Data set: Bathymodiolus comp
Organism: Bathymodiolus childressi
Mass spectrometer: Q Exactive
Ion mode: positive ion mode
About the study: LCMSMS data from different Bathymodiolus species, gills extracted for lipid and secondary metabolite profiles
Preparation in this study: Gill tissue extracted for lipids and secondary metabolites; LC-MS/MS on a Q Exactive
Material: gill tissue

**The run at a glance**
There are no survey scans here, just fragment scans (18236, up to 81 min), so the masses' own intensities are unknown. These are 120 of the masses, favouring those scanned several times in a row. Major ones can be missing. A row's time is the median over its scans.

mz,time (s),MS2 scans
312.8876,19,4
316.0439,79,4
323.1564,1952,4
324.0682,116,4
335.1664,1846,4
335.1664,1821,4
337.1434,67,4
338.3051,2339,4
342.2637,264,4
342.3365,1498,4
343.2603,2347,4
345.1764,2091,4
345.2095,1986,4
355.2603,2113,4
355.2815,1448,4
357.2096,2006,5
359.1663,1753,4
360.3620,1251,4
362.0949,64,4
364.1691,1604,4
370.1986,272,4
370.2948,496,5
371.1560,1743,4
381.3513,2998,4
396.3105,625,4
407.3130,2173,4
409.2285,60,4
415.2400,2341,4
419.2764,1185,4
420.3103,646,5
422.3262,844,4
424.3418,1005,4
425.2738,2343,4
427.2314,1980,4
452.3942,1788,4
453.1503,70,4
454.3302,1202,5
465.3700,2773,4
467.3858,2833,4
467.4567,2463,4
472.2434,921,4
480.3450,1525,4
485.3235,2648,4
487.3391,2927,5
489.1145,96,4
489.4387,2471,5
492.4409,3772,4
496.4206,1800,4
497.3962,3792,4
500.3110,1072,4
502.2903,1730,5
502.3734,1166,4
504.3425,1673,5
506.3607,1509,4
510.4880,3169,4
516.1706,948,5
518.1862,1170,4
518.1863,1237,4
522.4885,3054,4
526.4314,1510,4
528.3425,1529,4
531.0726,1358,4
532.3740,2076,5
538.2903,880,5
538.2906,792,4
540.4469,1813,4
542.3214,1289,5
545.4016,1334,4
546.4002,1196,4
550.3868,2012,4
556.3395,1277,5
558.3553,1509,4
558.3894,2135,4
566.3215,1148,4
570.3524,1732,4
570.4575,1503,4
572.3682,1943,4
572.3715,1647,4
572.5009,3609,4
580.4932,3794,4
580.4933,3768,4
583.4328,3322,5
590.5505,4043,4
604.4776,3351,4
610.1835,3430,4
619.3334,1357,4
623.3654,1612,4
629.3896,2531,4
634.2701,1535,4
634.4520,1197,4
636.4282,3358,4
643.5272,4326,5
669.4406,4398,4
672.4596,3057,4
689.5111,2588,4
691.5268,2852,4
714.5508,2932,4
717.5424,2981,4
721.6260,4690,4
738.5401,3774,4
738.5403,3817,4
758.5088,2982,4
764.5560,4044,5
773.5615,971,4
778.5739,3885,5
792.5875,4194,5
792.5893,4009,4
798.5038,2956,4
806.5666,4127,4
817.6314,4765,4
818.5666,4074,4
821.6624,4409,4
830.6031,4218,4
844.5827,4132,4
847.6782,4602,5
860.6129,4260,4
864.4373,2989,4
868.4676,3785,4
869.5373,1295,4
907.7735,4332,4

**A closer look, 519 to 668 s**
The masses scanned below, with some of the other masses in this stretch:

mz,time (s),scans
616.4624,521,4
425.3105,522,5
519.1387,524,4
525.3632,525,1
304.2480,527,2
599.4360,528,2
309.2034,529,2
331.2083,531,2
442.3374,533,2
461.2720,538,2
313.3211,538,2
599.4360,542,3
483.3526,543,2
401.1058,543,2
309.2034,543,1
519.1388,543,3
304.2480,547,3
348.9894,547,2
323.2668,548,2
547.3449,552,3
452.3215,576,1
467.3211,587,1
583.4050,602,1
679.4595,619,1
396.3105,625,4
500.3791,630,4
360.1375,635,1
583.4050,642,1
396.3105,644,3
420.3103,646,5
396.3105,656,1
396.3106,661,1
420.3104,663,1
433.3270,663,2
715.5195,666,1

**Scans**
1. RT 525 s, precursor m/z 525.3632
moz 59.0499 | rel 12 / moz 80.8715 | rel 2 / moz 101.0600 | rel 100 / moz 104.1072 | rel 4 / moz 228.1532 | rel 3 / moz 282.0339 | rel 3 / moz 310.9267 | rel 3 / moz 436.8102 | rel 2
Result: Ion formula probably C26H53O10+.
Peak assignments:
  101.0600: C5H9O2+
  59.0499: C3H7O+
Structure candidates for C26H52O10 [M+H]+, most likely first:
  20% CC(=O)OCCCOCCCOCCCOCCCOCCCOCCCOCCCOCCCO
  6% CCCCCCCOCCOCCOCCOCCOCCOCCOCCOCCC(=O)OCC
  74% other

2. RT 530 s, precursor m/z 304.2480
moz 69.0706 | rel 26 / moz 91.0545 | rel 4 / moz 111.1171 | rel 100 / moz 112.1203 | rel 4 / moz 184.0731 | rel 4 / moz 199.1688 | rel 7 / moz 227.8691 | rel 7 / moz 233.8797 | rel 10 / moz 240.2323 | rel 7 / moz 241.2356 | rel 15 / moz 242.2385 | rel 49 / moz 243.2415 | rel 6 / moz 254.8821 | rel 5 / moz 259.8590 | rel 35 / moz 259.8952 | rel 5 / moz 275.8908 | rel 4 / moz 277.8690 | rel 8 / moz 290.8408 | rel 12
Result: Tentatively 2,2,4-Trimethyl-1,3-pentadienol diisobutyrate, CC(C)C(=O)OCC(C)(C)C(OC(=O)C(C)C)C(C)C (C16H30O4, [M+NH4]+).
Peak assignments:
  240.2323: C15H30NO+ (loss of CH2O2 + H2O)
  111.1171: C8H15+
  91.0545: C7H7+
  69.0706: C5H9+
Structure candidates for C16H30O4 [M+NH4]+, most likely first:
  69% 2,2,4-Trimethyl-1,3-pentadienol diisobutyrate, CC(C)C(=O)OCC(C)(C)C(OC(=O)C(C)C)C(C)C
  5% (3-butanoyloxy-2,2,4-trimethylpentyl) butanoate, CCCC(=O)OCC(C)(C)C(OC(=O)CCC)C(C)C
  26% other

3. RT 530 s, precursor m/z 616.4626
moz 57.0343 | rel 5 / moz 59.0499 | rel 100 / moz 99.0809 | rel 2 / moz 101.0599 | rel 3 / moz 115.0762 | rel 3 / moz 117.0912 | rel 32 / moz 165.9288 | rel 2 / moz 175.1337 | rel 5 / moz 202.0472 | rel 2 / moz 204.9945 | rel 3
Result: Tentatively PPG (10), CC(O)COC(C)COC(C)COC(C)COC(C)COC(C)COC(C)COC(C)COC(C)COC(C)CO (C30H62O11, [M+NH4]+).
Peak assignments:
  175.1337: C9H19O3+
  117.0912: C6H13O2+
  59.0499: C3H7O+
  57.0343: C3H5O+
Structure candidates for C30H62O11 [M+NH4]+, most likely first:
  58% PPG (10), CC(O)COC(C)COC(C)COC(C)COC(C)COC(C)COC(C)COC(C)COC(C)COC(C)CO
  6% CC(O)COC(C)COC(C)COC(C)COC(C)COCC(C)OCC(C)OCC(C)OCC(C)OCC(C)O
  36% other

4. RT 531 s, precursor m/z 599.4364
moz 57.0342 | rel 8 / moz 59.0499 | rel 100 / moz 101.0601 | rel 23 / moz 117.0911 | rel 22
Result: [M+H]+ of C30H62O11; a weak lead is CC(O)COC(C)COC(C)COC(C)COC(C)COCC(C)OCC(C)OCC(C)OCC(C)OCC(C)O or something close to it. Class: Organooxygen compounds.
Peak assignments:
  117.0911: C6H13O2+
  101.0601: C5H9O2+
  59.0499: C3H7O+
  57.0342: C3H5O+

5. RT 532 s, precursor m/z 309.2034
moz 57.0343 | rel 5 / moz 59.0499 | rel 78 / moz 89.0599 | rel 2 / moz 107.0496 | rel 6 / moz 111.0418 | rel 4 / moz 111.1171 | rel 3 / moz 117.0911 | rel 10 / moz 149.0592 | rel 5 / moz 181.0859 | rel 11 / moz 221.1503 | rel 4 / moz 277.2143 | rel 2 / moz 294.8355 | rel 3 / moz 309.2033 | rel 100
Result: Tentatively 2,2,4-Trimethyl-1,3-pentadienol diisobutyrate, CC(C)C(=O)OCC(C)(C)C(OC(=O)C(C)C)C(C)C (C16H30O4, [M+Na]+).
Peak assignments:
  309.2033: C16H30NaO4+ (precursor)
  117.0911: C6H13O2+
  111.1171: C8H15+
  111.0418: C4H8NaO2+
  107.0496: C7H7O+
  59.0499: C3H7O+
  57.0343: C3H5O+
Structure candidates for C16H30O4 [M+Na]+, most likely first:
  52% 2,2,4-Trimethyl-1,3-pentadienol diisobutyrate, CC(C)C(=O)OCC(C)(C)C(OC(=O)C(C)C)C(C)C
  48% other

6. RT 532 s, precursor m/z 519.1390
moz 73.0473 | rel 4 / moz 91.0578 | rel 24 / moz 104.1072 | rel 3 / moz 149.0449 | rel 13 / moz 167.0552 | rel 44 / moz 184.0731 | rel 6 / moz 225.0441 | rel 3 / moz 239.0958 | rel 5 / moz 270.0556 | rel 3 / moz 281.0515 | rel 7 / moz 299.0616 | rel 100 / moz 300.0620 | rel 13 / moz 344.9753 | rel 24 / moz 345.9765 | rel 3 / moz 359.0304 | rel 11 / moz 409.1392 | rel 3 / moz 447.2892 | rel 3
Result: Reads as siloxane background ion.

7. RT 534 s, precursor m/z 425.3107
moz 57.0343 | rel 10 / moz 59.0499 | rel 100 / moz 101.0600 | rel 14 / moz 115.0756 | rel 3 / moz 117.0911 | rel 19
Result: Likely PPG (7), CC(O)COC(C)COC(C)COC(C)COC(C)COC(C)COC(C)CO (C21H44O8, [M+H]+).
Peak assignments:
  117.0911: C6H13O2+
  101.0600: C5H9O2+
  59.0499: C3H7O+
  57.0343: C3H5O+
Structure candidates for C21H44O8 [M+H]+, most likely first:
  72% PPG (7), CC(O)COC(C)COC(C)COC(C)COC(C)COC(C)COC(C)CO
  28% other

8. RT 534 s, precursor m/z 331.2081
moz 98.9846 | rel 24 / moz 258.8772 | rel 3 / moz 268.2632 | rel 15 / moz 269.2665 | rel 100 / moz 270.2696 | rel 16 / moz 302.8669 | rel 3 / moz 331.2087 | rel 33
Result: Ion formula probably C15H32NaO6+. Another ion of the same compound would help confirm this. Some main peaks are unassigned, so the spectrum may be mixed.

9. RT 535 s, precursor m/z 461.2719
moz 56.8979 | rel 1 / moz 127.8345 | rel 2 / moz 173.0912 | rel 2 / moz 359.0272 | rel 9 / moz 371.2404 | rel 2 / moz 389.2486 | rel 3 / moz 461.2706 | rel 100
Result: Reads as siloxane background ion.

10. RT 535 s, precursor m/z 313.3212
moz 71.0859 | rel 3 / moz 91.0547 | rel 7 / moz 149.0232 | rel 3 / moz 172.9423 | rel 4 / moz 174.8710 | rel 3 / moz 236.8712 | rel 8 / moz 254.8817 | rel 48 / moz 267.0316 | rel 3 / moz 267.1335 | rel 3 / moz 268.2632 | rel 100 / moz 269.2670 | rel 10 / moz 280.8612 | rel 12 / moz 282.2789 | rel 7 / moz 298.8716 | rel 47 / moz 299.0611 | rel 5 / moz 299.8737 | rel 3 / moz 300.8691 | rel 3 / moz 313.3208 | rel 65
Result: Ion formula probably C19H41N2O+.

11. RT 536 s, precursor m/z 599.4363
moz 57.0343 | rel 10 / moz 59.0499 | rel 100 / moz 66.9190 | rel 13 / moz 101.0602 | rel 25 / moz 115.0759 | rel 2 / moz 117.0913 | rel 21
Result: [M+H]+ of C30H62O11; a weak lead is CC(O)COC(C)COC(C)COC(C)COC(C)COCC(C)OCC(C)OCC(C)OCC(C)OCC(C)O or something close to it. Class: Organooxygen compounds.
Peak assignments:
  117.0913: C6H13O2+
  101.0602: C5H9O2+
  59.0499: C3H7O+
  57.0343: C3H5O+

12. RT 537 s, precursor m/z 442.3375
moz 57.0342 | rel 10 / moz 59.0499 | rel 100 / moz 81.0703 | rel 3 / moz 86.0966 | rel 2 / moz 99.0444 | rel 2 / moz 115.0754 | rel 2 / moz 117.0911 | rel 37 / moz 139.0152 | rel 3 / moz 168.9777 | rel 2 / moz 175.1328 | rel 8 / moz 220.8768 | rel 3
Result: Likely PPG (7), CC(O)COC(C)COC(C)COC(C)COC(C)COC(C)COC(C)CO (C21H44O8, [M+NH4]+). Class: Organooxygen compounds.
Peak assignments:
  175.1328: C9H19O3+
  117.0911: C6H13O2+
  59.0499: C3H7O+
  57.0342: C3H5O+
Structure candidates for C21H44O8 [M+NH4]+, most likely first:
  84% PPG (7), CC(O)COC(C)COC(C)COC(C)COC(C)COC(C)COC(C)CO
  3% CC(O)COCC(C)OCC(C)OCC(C)OCC(C)OCC(C)OCC(C)O
  13% other

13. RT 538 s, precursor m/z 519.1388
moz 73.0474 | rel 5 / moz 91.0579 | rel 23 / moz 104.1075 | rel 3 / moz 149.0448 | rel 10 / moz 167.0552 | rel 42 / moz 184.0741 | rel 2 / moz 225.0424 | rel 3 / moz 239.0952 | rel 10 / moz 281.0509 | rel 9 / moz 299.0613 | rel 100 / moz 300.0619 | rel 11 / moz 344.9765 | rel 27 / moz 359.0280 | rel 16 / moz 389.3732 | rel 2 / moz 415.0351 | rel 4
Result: Reads as siloxane background ion.

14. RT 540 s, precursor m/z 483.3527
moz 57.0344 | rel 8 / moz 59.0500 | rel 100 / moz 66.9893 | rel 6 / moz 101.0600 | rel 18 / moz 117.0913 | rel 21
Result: Tentatively PPG (8), CC(O)COC(C)COC(C)COC(C)COC(C)COC(C)COC(C)COC(C)CO (C24H50O9, [M+H]+). Class: Organooxygen compounds.
Peak assignments:
  117.0913: C6H13O2+
  101.0600: C5H9O2+
  59.0500: C3H7O+
  57.0344: C3H5O+
Structure candidates for C24H50O9 [M+H]+, most likely first:
  58% PPG (8), CC(O)COC(C)COC(C)COC(C)COC(C)COC(C)COC(C)COC(C)CO
  42% other

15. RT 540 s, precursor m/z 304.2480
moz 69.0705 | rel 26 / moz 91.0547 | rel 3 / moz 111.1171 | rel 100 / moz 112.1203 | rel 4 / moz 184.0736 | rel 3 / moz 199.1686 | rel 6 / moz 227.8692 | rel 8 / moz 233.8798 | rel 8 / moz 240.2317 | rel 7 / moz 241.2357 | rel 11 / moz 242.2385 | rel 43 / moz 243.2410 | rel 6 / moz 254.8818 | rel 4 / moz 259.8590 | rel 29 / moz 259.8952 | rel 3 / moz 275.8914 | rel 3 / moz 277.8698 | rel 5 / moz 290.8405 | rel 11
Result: Tentatively 2,2,4-Trimethyl-1,3-pentadienol diisobutyrate, CC(C)C(=O)OCC(C)(C)C(OC(=O)C(C)C)C(C)C (C16H30O4, [M+NH4]+).
Peak assignments:
  111.1171: C8H15+
  69.0705: C5H9+
Structure candidates for C16H30O4 [M+NH4]+, most likely first:
  69% 2,2,4-Trimethyl-1,3-pentadienol diisobutyrate, CC(C)C(=O)OCC(C)(C)C(OC(=O)C(C)C)C(C)C
  5% (3-butanoyloxy-2,2,4-trimethylpentyl) butanoate, CCCC(=O)OCC(C)(C)C(OC(=O)CCC)C(C)C
  26% other

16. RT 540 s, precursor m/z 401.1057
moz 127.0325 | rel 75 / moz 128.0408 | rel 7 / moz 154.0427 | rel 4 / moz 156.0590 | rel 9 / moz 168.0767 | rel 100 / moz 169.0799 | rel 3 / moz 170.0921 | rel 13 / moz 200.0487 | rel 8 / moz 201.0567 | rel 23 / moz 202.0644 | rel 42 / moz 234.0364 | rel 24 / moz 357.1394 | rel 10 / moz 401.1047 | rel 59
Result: Formula candidates: C14H21N6O4S2+ 0.09. Fragments with one fitting formula: 168.0767 C7H10N3O2+.

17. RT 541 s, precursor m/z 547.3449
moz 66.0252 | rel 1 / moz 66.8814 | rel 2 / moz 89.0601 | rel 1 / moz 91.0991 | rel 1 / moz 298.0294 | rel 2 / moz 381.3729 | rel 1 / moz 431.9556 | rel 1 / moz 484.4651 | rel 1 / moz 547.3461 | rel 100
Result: Ion formula probably C26H52NaO10+. Another ion of the same compound would help confirm this.

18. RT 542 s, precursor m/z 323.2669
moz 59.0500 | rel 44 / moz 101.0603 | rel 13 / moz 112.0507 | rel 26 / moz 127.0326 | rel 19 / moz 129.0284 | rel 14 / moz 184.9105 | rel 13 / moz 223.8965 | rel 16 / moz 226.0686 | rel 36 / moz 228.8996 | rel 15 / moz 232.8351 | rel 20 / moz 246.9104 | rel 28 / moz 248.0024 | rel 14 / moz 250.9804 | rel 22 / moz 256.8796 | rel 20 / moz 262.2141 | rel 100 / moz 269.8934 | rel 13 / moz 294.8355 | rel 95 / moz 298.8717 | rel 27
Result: Ion formula probably C17H36N2NaO2+. Some main peaks are unassigned, so the spectrum may be mixed.

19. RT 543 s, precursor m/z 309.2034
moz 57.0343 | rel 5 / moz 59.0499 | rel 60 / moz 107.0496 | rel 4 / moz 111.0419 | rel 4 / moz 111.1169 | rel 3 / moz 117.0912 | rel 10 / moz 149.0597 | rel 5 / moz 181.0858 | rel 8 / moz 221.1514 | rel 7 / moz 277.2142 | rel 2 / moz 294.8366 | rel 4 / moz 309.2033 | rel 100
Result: Tentatively 2,2,4-Trimethyl-1,3-pentadienol diisobutyrate, CC(C)C(=O)OCC(C)(C)C(OC(=O)C(C)C)C(C)C (C16H30O4, [M+Na]+).
Peak assignments:
  309.2033: C16H30NaO4+ (precursor)
  221.1514: C12H22NaO2+ (loss of C4H8O2)
  117.0912: C6H13O2+
  111.1169: C8H15+
  111.0419: C4H8NaO2+
  107.0496: C7H7O+
  59.0499: C3H7O+
  57.0343: C3H5O+
Structure candidates for C16H30O4 [M+Na]+, most likely first:
  52% 2,2,4-Trimethyl-1,3-pentadienol diisobutyrate, CC(C)C(=O)OCC(C)(C)C(OC(=O)C(C)C)C(C)C
  48% other

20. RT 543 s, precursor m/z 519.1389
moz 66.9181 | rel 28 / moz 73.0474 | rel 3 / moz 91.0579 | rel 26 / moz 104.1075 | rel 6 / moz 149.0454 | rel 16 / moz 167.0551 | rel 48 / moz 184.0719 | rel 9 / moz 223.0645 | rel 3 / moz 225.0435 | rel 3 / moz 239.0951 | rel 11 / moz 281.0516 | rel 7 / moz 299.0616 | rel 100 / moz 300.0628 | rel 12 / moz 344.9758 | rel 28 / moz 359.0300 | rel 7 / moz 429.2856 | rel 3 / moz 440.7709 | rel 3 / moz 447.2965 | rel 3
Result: Reads as siloxane background ion.

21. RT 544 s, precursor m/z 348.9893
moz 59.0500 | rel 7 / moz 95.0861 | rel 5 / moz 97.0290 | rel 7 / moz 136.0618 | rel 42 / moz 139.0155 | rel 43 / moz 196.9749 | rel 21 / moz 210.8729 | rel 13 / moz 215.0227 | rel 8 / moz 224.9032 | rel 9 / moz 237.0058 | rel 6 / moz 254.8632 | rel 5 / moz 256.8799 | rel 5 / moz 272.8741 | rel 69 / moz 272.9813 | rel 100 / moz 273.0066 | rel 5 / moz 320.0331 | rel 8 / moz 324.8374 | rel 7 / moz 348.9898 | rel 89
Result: Ion formula C9H18Cl3NaO4P+; adduct and structure open. A better scan would help confirm this.

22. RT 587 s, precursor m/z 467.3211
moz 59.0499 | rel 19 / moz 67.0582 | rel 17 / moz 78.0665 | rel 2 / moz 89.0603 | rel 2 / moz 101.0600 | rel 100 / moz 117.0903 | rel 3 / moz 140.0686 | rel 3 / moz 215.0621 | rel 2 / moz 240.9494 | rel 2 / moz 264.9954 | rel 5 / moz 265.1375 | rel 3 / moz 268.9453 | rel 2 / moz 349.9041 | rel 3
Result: Formula candidates: C23H47O9+ 0.17. Fragments with one fitting formula: 101.0600 C5H9O2+.

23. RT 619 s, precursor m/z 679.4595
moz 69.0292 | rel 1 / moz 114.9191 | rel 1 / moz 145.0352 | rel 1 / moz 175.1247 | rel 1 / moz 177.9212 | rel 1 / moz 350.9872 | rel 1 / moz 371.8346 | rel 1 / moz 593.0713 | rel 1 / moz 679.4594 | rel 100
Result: Ion formula C33H68NaO12+; adduct and structure open. Another ion of the same compound would help confirm this.

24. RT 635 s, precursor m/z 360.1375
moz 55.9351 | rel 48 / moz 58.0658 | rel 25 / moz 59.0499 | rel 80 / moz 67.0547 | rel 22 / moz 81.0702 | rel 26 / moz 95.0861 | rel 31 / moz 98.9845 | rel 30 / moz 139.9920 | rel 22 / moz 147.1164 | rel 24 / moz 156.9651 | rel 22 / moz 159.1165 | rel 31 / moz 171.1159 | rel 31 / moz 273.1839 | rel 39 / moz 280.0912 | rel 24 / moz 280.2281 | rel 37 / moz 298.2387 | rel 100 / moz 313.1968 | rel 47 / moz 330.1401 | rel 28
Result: Fragments with one fitting formula: 95.0861 C7H11+, 81.0702 C6H9+, 67.0547 C5H7+, 58.0658 C3H8N+.

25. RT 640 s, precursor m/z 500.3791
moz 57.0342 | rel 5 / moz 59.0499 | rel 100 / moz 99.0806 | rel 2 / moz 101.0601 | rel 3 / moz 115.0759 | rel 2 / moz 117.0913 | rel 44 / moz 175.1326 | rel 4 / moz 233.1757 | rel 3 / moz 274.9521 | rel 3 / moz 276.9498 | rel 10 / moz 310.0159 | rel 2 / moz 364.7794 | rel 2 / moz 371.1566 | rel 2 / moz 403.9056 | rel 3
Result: Likely PPG (8), CC(O)COC(C)COC(C)COC(C)COC(C)COC(C)COC(C)COC(C)CO (C24H50O9, [M+NH4]+). Class: Organooxygen compounds.
Peak assignments:
  175.1326: C9H19O3+
  117.0913: C6H13O2+
  59.0499: C3H7O+
  57.0342: C3H5O+
Structure candidates for C24H50O9 [M+NH4]+, most likely first:
  71% PPG (8), CC(O)COC(C)COC(C)COC(C)COC(C)COC(C)COC(C)COC(C)CO
  6% CC(O)COC(C)COC(C)COC(C)COCC(C)OCC(C)OCC(C)OCC(C)O
  23% other

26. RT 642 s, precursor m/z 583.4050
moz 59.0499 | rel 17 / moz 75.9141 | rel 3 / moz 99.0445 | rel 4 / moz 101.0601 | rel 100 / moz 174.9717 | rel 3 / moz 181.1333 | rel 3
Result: Formula candidates: C29H59O11+ 0.53. If right, neutral C29H58O11, [M+H]+. Under C29H59O11+: peaks explained: 101.0601 C5H9O2+, 99.0445 C5H7O2+, 59.0499 C3H7O+.

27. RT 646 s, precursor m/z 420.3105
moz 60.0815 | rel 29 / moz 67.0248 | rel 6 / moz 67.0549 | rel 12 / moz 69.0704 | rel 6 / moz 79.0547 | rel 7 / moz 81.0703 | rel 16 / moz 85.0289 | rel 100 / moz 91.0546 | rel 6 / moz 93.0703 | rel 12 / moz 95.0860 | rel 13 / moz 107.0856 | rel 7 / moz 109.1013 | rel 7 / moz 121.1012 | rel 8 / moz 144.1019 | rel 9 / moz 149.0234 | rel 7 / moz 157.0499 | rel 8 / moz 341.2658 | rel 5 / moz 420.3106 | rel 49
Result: Ion formula C25H42NO4+; adduct and structure open. Class: Fatty Acyls.
Peak assignments:
  420.3106: C25H42NO4+ (precursor)
  157.0499: C7H9O4+
  149.0234: C8H5O3+
  144.1019: C7H14NO2+
  121.1012: C9H13+
  109.1013: C8H13+
  107.0856: C8H11+
  95.0860: C7H11+
  93.0703: C7H9+
  91.0546: C7H7+
  85.0289: C4H5O2+
  81.0703: C6H9+
  79.0547: C6H7+
  69.0704: C5H9+
  67.0549: C5H7+
  60.0815: C3H10N+

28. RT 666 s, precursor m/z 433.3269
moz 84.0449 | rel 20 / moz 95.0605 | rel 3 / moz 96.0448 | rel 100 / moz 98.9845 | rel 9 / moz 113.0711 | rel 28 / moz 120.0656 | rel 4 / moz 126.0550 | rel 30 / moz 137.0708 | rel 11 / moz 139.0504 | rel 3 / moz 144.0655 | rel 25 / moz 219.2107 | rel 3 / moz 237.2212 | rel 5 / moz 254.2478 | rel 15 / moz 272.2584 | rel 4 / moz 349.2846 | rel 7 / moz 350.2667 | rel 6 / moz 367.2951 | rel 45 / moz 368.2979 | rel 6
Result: Ion formula probably C22H45N2O6+.
Peak assignments:
  272.2584: C16H34NO2+
  254.2478: C16H32NO+
  237.2212: C16H29O+
  144.0655: C6H10NO3+
  137.0708: C7H9N2O+
  126.0550: C6H8NO2+
  113.0711: C5H9N2O+
  96.0448: C5H6NO+
  84.0449: C4H6NO+

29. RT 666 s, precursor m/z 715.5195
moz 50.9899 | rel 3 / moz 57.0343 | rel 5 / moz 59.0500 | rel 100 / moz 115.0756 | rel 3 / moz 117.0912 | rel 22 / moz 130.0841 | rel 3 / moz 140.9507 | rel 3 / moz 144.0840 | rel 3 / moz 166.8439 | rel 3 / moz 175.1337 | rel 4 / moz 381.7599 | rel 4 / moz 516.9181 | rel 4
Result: Likely PPG (12), CC(O)COC(C)COC(C)COC(C)COC(C)COC(C)COC(C)COC(C)COC(C)COC(C)COC(C)COC(C)CO (C36H74O13, [M+H]+). Class: Organooxygen compounds.
Peak assignments:
  175.1337: C9H19O3+
  117.0912: C6H13O2+
  59.0500: C3H7O+
  57.0343: C3H5O+
Structure candidates for C36H74O13 [M+H]+, most likely first:
  87% PPG (12), CC(O)COC(C)COC(C)COC(C)COC(C)COC(C)COC(C)COC(C)COC(C)COC(C)COC(C)COC(C)CO
  13% other

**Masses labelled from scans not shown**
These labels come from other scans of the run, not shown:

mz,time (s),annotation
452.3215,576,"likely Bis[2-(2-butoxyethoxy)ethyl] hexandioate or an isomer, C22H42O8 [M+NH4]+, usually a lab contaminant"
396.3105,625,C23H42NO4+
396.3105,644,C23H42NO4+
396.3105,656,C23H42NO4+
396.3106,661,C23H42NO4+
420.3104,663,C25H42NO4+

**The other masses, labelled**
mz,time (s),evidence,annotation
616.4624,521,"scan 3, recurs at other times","tentatively PPG (10), C30H62O11 [M+NH4]+, usually a lab contaminant (perhaps background, or a peak's tail)"
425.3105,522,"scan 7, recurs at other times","likely PPG (7), C21H44O8 [M+H]+, usually a lab contaminant (perhaps background, or a peak's tail)"
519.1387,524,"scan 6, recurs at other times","probably a siloxane background ion (perhaps background, or a peak's tail)"
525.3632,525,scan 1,tentatively C26H53O10+
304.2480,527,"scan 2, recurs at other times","tentatively 2,2,4-Trimethyl-1,3-pentadienol diisobutyrate, C16H30O4 [M+NH4]+, usually a lab contaminant (perhaps background, or a peak's tail)"
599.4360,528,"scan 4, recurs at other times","tentatively CC(O)COC(C)COC(C)COC(C)COC(C)COCC(C)OCC(C)OCC(C)OCC(C)OCC(C)O or an isomer, C30H62O11 [M+H]+, usually a lab contaminant (perhaps background, or a peak's tail)"
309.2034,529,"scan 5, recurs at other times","tentatively 2,2,4-Trimethyl-1,3-pentadienol diisobutyrate, C16H30O4 [M+Na]+, usually a lab contaminant (perhaps background, or a peak's tail)"
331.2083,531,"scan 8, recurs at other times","tentatively C15H32NaO6+ (the spectrum may be mixed) (perhaps background, or a peak's tail)"
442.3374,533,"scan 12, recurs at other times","likely PPG (7), C21H44O8 [M+NH4]+, usually a lab contaminant (perhaps background, or a peak's tail)"
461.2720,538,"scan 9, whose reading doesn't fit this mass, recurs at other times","unknown (perhaps background, or a peak's tail)"
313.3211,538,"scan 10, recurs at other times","tentatively C19H41N2O+ (perhaps background, or a peak's tail)"
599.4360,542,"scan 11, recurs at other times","tentatively CC(O)COC(C)COC(C)COC(C)COC(C)COCC(C)OCC(C)OCC(C)OCC(C)OCC(C)O or an isomer, C30H62O11 [M+H]+, usually a lab contaminant (perhaps background, or a peak's tail)"
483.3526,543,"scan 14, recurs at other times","tentatively PPG (8), C24H50O9 [M+H]+, usually a lab contaminant (perhaps background, or a peak's tail)"
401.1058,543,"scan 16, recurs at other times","unknown (perhaps background, or a peak's tail)"
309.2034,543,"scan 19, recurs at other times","tentatively 2,2,4-Trimethyl-1,3-pentadienol diisobutyrate, C16H30O4 [M+Na]+, usually a lab contaminant (perhaps background, or a peak's tail)"
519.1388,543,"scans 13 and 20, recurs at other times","probably a siloxane background ion (perhaps background, or a peak's tail)"
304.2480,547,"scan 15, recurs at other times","tentatively 2,2,4-Trimethyl-1,3-pentadienol diisobutyrate, C16H30O4 [M+NH4]+, usually a lab contaminant (perhaps background, or a peak's tail)"
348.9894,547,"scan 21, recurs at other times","probably C9H18Cl3NaO4P+ (perhaps background, or a peak's tail)"
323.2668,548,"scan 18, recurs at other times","tentatively C17H36N2NaO2+ (the spectrum may be mixed) (perhaps background, or a peak's tail)"
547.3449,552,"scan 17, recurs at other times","tentatively C26H52NaO10+ (perhaps background, or a peak's tail)"
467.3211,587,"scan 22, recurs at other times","unknown (perhaps background, or a peak's tail)"
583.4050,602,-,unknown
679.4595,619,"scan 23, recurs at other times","probably C33H68NaO12+ (perhaps background, or a peak's tail)"
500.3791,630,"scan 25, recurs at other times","likely PPG (8), C24H50O9 [M+NH4]+, usually a lab contaminant (perhaps background, or a peak's tail)"
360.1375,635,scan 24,unknown
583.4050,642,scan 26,unknown
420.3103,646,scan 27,C25H42NO4+
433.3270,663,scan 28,tentatively C22H45N2O6+
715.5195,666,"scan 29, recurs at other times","likely PPG (12), C36H74O13 [M+H]+, usually a lab contaminant (perhaps background, or a peak's tail)"